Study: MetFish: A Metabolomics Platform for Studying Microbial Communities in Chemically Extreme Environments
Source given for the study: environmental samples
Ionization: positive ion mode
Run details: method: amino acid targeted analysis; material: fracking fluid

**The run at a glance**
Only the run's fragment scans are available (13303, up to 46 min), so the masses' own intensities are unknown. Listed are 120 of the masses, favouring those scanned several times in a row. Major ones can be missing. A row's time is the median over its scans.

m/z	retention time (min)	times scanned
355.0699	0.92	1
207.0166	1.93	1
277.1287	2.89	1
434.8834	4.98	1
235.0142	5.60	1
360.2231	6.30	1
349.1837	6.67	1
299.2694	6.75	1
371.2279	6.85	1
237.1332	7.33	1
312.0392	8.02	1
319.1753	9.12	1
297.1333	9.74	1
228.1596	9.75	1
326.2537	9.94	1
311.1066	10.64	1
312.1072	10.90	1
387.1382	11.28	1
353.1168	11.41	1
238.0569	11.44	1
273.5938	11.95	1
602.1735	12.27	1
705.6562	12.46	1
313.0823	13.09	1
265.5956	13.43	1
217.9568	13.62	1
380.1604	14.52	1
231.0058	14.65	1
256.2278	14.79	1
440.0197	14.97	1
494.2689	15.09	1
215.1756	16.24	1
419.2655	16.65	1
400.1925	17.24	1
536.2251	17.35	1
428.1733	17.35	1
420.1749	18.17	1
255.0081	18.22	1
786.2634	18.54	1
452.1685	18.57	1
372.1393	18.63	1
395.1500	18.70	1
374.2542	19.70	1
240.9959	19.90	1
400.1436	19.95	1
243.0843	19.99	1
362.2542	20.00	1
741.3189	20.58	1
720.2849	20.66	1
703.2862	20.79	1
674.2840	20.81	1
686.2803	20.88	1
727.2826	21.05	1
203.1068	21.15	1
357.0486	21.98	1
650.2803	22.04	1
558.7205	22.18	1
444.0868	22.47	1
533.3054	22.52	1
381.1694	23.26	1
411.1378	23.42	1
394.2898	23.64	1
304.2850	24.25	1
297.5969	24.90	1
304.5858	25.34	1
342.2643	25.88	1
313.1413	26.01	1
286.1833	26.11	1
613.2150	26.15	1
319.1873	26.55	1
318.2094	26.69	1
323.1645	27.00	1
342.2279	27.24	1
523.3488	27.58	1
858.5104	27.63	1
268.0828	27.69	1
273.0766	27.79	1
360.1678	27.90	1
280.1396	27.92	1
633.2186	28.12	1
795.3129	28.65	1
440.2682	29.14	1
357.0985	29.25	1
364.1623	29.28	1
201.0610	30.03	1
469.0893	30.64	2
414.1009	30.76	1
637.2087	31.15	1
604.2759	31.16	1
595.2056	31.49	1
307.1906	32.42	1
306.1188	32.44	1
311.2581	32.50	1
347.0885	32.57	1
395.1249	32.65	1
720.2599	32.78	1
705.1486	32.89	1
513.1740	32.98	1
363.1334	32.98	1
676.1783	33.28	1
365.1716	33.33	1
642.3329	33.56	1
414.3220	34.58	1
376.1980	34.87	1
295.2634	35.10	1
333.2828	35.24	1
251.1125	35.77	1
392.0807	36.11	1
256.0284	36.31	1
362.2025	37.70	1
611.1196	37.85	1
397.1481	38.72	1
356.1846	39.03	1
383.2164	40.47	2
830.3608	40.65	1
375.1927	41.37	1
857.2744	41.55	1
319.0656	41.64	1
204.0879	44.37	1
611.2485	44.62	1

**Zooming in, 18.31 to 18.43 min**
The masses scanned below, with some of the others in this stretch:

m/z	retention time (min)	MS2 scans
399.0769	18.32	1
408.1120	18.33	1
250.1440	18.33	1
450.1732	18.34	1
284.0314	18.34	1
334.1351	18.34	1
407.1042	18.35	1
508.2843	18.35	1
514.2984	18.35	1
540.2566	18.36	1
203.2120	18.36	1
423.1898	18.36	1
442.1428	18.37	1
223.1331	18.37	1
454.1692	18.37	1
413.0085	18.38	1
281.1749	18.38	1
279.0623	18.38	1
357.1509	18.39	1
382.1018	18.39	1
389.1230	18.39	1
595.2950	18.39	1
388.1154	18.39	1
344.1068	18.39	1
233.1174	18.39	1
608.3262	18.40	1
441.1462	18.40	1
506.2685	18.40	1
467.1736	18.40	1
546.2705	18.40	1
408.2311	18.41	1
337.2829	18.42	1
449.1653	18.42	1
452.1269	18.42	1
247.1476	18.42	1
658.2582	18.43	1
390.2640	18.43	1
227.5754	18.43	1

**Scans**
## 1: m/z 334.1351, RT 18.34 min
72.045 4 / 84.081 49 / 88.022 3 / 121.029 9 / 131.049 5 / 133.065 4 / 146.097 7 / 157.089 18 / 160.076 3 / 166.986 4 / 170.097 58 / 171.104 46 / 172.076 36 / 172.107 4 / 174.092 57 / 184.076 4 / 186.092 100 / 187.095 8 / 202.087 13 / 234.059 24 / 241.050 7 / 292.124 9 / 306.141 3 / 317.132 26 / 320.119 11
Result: Reads as calcium adduct ion (CaC11H26N4O3S+). (p = 0.66)

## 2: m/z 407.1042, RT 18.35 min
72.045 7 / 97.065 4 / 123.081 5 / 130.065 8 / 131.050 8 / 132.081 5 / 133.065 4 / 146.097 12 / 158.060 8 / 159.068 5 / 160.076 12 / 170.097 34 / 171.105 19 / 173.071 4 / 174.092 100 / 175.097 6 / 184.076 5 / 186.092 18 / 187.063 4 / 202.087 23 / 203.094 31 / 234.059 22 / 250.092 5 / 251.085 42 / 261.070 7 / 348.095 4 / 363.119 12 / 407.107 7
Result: Fragments with one fitting formula: 146.097 C10H12N+, 130.065 C9H8N+, 72.045 C3H6NO+. Tentative formulas, best first: C20H20N2NaO4S+, score 0.11. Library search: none.

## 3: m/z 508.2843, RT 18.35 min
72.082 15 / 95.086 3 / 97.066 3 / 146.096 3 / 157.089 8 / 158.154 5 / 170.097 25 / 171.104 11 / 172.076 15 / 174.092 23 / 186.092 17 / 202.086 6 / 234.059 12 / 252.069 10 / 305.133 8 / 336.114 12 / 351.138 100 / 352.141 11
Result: Fragments with one fitting formula: 72.082 C4H10N+. Tentative formulas, best first: C26H42N3O5S+, score 0.15. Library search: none.

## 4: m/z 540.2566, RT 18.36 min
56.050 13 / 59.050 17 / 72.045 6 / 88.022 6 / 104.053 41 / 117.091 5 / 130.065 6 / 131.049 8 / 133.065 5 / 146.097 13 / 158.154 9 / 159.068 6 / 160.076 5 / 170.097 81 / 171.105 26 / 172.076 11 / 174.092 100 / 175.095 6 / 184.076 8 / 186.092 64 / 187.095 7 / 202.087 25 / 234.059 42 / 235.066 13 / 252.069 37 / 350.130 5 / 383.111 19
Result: Fragments with one fitting formula: 146.097 C10H12N+, 130.065 C9H8N+, 72.045 C3H6NO+, 59.050 C3H7O+, 56.050 C3H6N+. No formula scored well. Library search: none.

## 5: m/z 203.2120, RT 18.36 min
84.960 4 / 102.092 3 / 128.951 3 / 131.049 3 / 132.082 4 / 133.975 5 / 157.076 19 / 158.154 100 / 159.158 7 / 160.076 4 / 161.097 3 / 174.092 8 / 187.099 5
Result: Tentative composition C11H27N2O+. (p = 0.57).
Peak assignments: 158.154 C9H20NO+ (loss of C2H7N)

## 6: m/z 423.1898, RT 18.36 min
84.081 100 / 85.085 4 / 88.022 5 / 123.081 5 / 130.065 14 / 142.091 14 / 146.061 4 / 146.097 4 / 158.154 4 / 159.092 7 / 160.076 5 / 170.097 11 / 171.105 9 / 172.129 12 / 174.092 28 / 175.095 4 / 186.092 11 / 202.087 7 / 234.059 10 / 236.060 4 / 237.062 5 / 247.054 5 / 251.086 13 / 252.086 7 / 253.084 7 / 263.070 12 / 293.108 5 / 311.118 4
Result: Fragments with one fitting formula: 159.092 C10H11N2+, 130.065 C9H8N+, 84.081 C5H10N+. Commonly read as 84.081 (lysine or pipecolate immonium), though other structures fit. No formula scored well. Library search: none.

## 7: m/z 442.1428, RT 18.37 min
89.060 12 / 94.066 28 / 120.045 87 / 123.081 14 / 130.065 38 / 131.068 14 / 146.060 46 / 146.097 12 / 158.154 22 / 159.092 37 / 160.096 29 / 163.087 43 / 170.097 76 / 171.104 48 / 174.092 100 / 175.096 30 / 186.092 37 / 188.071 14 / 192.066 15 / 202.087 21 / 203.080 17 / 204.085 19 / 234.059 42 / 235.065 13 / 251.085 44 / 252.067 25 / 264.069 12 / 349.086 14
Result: Fragments with one fitting formula: 159.092 C10H11N2+, 146.097 C10H12N+, 130.065 C9H8N+, 123.081 C8H11O+, 94.066 C6H8N+, 89.060 C4H9O2+. Commonly read as 159.092 (tryptophan immonium), 130.065 (indole methylene), though other structures fit. Tentative formulas, best first: C22H24N3O5S+, score 0.09. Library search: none.

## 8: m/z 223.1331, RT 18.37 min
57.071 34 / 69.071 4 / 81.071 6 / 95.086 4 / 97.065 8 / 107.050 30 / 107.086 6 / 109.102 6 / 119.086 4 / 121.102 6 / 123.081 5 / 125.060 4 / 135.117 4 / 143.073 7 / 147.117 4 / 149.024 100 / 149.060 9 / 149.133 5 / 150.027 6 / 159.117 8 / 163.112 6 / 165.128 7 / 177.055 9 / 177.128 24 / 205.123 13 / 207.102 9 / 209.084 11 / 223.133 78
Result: Tentative composition C13H19O3+.

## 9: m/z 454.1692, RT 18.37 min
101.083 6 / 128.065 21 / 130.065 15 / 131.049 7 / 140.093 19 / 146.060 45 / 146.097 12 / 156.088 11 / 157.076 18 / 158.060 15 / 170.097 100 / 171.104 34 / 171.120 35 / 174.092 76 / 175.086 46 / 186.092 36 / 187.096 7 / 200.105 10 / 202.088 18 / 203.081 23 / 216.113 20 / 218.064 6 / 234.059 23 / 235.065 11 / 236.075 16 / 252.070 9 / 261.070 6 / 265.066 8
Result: Fragments with one fitting formula: 157.076 C10H9N2+, 146.097 C10H12N+, 130.065 C9H8N+, 101.083 C3H9N4+. Commonly read as 130.065 (indole methylene), though other structures fit. No formula scored well. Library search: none.

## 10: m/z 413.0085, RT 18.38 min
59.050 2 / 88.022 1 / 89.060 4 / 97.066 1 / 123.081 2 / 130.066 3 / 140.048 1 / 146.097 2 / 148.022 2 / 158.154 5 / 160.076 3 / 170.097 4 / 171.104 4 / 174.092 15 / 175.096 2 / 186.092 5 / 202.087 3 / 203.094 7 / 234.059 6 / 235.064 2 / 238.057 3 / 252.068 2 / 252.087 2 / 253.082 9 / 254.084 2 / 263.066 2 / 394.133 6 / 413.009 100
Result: Fragments with one fitting formula: 146.097 C10H12N+, 130.066 C9H8N+, 123.081 C8H11O+, 97.066 C6H9O+, 89.060 C4H9O2+, 59.050 C3H7O+. Commonly read as 130.066 (indole methylene), 89.060 (polyethylene glycol unit), though other structures fit. Tentative formulas, best first: C13H14N2NaO8S2+, score 0.12. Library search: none.

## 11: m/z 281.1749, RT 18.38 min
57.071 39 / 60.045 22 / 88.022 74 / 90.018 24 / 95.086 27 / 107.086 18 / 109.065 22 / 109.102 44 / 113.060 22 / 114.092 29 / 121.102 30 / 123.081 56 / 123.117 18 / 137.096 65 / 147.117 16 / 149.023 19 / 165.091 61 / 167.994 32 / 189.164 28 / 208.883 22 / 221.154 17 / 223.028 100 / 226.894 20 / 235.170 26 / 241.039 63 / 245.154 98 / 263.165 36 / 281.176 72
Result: Composition C16H25O4+; not identified further. (p = 0.98).
Peak assignments: 57.071 C4H9+; 95.086 C7H11+; 107.086 C8H11+; 109.065 C7H9O+; 109.102 C8H13+; 113.060 C6H9O2+; 121.102 C9H13+; 123.081 C8H11O+; 123.117 C9H15+; 137.096 C9H13O+; 147.117 C11H15+; 149.023 C8H5O3+; 165.091 C10H13O2+; 189.164 C14H21+ (loss of C2H4O4); 221.154 C14H21O2+ (loss of C2H4O2); 235.170 C15H23O2+ (loss of CH2O2); 245.154 C16H21O2+ (loss of 2 H2O); 263.165 C16H23O3+ (loss of H2O); 281.176 C16H25O4+ (precursor)

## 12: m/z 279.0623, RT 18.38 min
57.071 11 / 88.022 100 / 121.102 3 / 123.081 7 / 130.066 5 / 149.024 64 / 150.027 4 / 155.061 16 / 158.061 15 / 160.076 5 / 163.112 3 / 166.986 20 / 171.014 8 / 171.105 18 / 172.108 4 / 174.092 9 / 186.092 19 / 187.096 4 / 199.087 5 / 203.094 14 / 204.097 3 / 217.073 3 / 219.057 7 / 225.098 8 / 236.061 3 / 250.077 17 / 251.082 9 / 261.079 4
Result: Tentative composition C13H15N2OS2+. (p = 0.53).
Peak assignments: 57.071 C4H9+; 88.022 C3H6NS+; 123.081 C8H11O+; 130.066 C9H8N+; 155.061 C10H7N2+; 158.061 C10H8NO+; 160.076 C10H10NO+; 166.986 C7H5NS2+•; 186.092 C12H12NO+ (loss of CH3NS2); 199.087 C12H11N2O+ (loss of CH4S2)

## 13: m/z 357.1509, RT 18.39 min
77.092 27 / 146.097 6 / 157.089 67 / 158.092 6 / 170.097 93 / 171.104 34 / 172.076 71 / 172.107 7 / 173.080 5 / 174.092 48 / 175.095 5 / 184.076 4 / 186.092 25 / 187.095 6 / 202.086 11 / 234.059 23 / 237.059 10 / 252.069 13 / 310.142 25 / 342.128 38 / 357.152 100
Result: Fragments with one fitting formula: 146.097 C10H12N+. No formula scored well. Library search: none.

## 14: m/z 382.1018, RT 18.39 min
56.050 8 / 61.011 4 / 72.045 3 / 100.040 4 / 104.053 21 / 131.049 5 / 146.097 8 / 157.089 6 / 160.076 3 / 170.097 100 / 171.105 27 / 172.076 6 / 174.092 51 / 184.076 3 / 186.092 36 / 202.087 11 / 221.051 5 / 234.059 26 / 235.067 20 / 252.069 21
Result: Fragments with one fitting formula: 146.097 C10H12N+, 56.050 C3H6N+. No formula scored well. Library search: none.

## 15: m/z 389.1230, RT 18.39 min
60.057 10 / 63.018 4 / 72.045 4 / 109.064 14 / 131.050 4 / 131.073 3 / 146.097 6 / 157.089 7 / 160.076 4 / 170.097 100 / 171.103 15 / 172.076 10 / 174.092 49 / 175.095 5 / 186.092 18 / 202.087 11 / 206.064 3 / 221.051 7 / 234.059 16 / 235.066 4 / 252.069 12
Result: Fragments with one fitting formula: 146.097 C10H12N+. No formula scored well. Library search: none.

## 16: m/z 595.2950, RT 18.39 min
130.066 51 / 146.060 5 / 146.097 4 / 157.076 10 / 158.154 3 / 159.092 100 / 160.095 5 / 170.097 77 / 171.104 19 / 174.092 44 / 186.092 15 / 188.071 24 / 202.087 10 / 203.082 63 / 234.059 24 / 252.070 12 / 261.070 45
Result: Fragments with one fitting formula: 159.092 C10H11N2+, 157.076 C10H9N2+, 130.066 C9H8N+. Commonly read as 159.092 (tryptophan immonium), 130.066 (indole methylene), though other structures fit. No formula scored well. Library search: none.

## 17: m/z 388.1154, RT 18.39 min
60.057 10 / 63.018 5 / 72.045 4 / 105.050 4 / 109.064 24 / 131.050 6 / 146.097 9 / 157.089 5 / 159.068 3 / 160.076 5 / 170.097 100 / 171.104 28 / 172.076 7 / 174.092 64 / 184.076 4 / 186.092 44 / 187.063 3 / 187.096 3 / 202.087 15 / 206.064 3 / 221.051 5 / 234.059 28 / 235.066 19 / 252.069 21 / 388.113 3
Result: Tentative formulas, best first: C16H20F2N3O4S+, score 0.68; C19H22N3O2S2+, score 0.28. Top candidate: [M+H]+ of C16H19F2N3O4S. If C16H20F2N3O4S+: fragments: 252.069 C12H11FNO4+, 202.087 C12H12NO2+, 186.092 C12H12NO+, 172.076 C11H10NO+, 160.076 C10H10NO+, 146.097 C10H12N+, 131.050 C9H7O+. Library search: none.

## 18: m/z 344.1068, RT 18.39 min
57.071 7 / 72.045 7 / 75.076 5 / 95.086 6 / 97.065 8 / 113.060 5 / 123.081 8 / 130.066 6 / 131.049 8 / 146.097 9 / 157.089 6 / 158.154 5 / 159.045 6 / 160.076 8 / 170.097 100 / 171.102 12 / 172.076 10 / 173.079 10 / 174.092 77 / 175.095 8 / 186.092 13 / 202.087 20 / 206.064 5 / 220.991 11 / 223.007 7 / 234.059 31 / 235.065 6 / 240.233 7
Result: Likely formula C17H17N3O3S ([M+H]+, ion C17H18N3O3S+). (p = 0.82).
Peak assignments: 57.071 C4H9+; 72.045 C3H6NO+; 95.086 C7H11+; 97.065 C6H9O+; 113.060 C6H9O2+; 123.081 C8H11O+; 130.066 C9H8N+; 131.049 C9H7O+; 146.097 C10H12N+; 159.045 C10H7O2+; 160.076 C10H10NO+; 172.076 C11H10NO+; 186.092 C12H12NO+; 202.087 C12H12NO2+; 206.064 C11H12NOS+; 234.059 C12H12NO2S+

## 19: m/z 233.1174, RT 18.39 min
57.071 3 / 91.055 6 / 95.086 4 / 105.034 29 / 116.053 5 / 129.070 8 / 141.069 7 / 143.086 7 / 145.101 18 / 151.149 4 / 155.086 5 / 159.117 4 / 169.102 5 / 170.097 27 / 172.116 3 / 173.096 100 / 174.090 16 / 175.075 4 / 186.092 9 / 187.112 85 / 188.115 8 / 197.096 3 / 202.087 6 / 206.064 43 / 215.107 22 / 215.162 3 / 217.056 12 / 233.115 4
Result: Composition C14H17O3+; not identified further. (p = 1.00).
Peak assignments: 91.055 C7H7+; 105.034 C7H5O+; 129.070 C10H9+; 143.086 C11H11+ (loss of C3H6O3); 145.101 C11H13+ (loss of C3H4O3); 155.086 C12H11+ (loss of C2H6O3); 169.102 C13H13+ (loss of CH2O2 + H2O); 173.096 C12H13O+ (loss of C2H4O2); 175.075 C11H11O2+ (loss of C3H6O); 187.112 C13H15O+ (loss of CH2O2); 215.107 C14H15O2+ (loss of H2O)
Candidates for C14H16O3 [M+H]+, with the chance of each: fraxinellone, CC1=C2C(=O)OC(c3ccoc3)C2(C)CCC1: 17%; CC1=CC(=O)C2OC(=O)CC3C=CCC1C32C: 9%; CC1=CCC2C=CC(=O)C3OC(=O)CC1C23C: 4%; other: 70%

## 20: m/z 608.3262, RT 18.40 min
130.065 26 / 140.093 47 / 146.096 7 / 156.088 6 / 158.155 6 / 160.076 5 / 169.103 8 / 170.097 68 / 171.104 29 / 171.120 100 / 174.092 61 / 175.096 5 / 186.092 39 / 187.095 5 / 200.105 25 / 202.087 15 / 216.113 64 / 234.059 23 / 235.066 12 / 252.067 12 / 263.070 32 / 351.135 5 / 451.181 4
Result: Fragments with one fitting formula: 158.155 C9H20NO+, 130.065 C9H8N+. Commonly read as 130.065 (indole methylene), though other structures fit. No formula scored well. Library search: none.

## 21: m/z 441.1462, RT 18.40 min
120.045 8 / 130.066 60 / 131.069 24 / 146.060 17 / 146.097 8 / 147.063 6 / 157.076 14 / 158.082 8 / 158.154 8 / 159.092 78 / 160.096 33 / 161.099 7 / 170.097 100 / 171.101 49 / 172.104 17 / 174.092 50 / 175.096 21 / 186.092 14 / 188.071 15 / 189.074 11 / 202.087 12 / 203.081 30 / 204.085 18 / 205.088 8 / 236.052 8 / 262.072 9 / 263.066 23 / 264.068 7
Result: Fragments with one fitting formula: 159.092 C10H11N2+, 158.082 C7H12NO3+, 157.076 C10H9N2+, 146.097 C10H12N+, 130.066 C9H8N+. Commonly read as 159.092 (tryptophan immonium), 130.066 (indole methylene), though other structures fit. No formula scored well. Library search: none.

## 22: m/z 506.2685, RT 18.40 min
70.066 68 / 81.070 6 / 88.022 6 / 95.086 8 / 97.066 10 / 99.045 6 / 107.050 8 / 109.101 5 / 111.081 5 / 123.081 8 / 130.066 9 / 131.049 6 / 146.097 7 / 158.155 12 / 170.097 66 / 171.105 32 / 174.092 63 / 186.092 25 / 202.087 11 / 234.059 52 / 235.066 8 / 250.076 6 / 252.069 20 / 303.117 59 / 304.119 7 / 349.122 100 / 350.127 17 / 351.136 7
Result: Fragments with one fitting formula: 158.155 C9H20NO+, 146.097 C10H12N+, 130.066 C9H8N+, 109.101 C8H13+, 107.050 C7H7O+, 99.045 C5H7O2+, 97.066 C6H9O+, 95.086 C7H11+, 81.070 C6H9+, 70.066 C4H8N+. Commonly read as 70.066 (proline immonium), though other structures fit. Tentative formulas, best first: C26H40N3O5S+, score 0.28. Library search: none.

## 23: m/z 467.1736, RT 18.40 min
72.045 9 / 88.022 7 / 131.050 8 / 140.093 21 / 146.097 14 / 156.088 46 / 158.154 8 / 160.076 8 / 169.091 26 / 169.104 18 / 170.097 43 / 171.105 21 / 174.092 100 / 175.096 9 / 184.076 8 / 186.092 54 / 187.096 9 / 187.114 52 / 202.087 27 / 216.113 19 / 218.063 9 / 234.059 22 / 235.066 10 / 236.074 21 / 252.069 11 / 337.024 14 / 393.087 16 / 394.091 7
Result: Fragments with one fitting formula: 146.097 C10H12N+, 72.045 C3H6NO+. No formula scored well. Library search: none.

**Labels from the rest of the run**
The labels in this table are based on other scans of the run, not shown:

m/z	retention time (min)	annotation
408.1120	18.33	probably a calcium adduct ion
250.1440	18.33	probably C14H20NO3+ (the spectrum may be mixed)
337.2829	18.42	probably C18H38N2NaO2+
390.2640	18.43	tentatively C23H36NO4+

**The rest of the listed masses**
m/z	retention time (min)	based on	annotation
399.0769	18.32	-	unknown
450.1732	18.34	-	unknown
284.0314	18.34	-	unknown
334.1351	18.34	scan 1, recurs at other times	probably a calcium adduct ion (perhaps background, or a peak's tail)
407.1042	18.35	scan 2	unknown
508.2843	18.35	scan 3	unknown
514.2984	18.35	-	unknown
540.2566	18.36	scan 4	unknown
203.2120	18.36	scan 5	tentatively C11H27N2O+
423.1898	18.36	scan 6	unknown
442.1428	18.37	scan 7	unknown
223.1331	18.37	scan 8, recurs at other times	tentatively C13H19O3+ (perhaps background, or a peak's tail)
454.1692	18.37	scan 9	unknown
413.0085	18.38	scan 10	unknown
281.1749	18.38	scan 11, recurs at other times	C16H25O4+ (perhaps background, or a peak's tail)
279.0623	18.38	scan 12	tentatively C13H15N2OS2+
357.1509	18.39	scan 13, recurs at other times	unknown (perhaps background, or a peak's tail)
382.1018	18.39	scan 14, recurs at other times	unknown (perhaps background, or a peak's tail)
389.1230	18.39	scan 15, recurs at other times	unknown (perhaps background, or a peak's tail)
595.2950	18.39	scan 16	unknown
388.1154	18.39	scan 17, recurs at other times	unknown (perhaps background, or a peak's tail)
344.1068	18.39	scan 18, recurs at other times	probably C17H17N3O3S [M+H]+ (perhaps background, or a peak's tail)
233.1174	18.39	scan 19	C14H17O3+
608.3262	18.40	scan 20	unknown
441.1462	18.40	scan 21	unknown
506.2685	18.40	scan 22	unknown
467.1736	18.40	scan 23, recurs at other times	unknown (perhaps background, or a peak's tail)
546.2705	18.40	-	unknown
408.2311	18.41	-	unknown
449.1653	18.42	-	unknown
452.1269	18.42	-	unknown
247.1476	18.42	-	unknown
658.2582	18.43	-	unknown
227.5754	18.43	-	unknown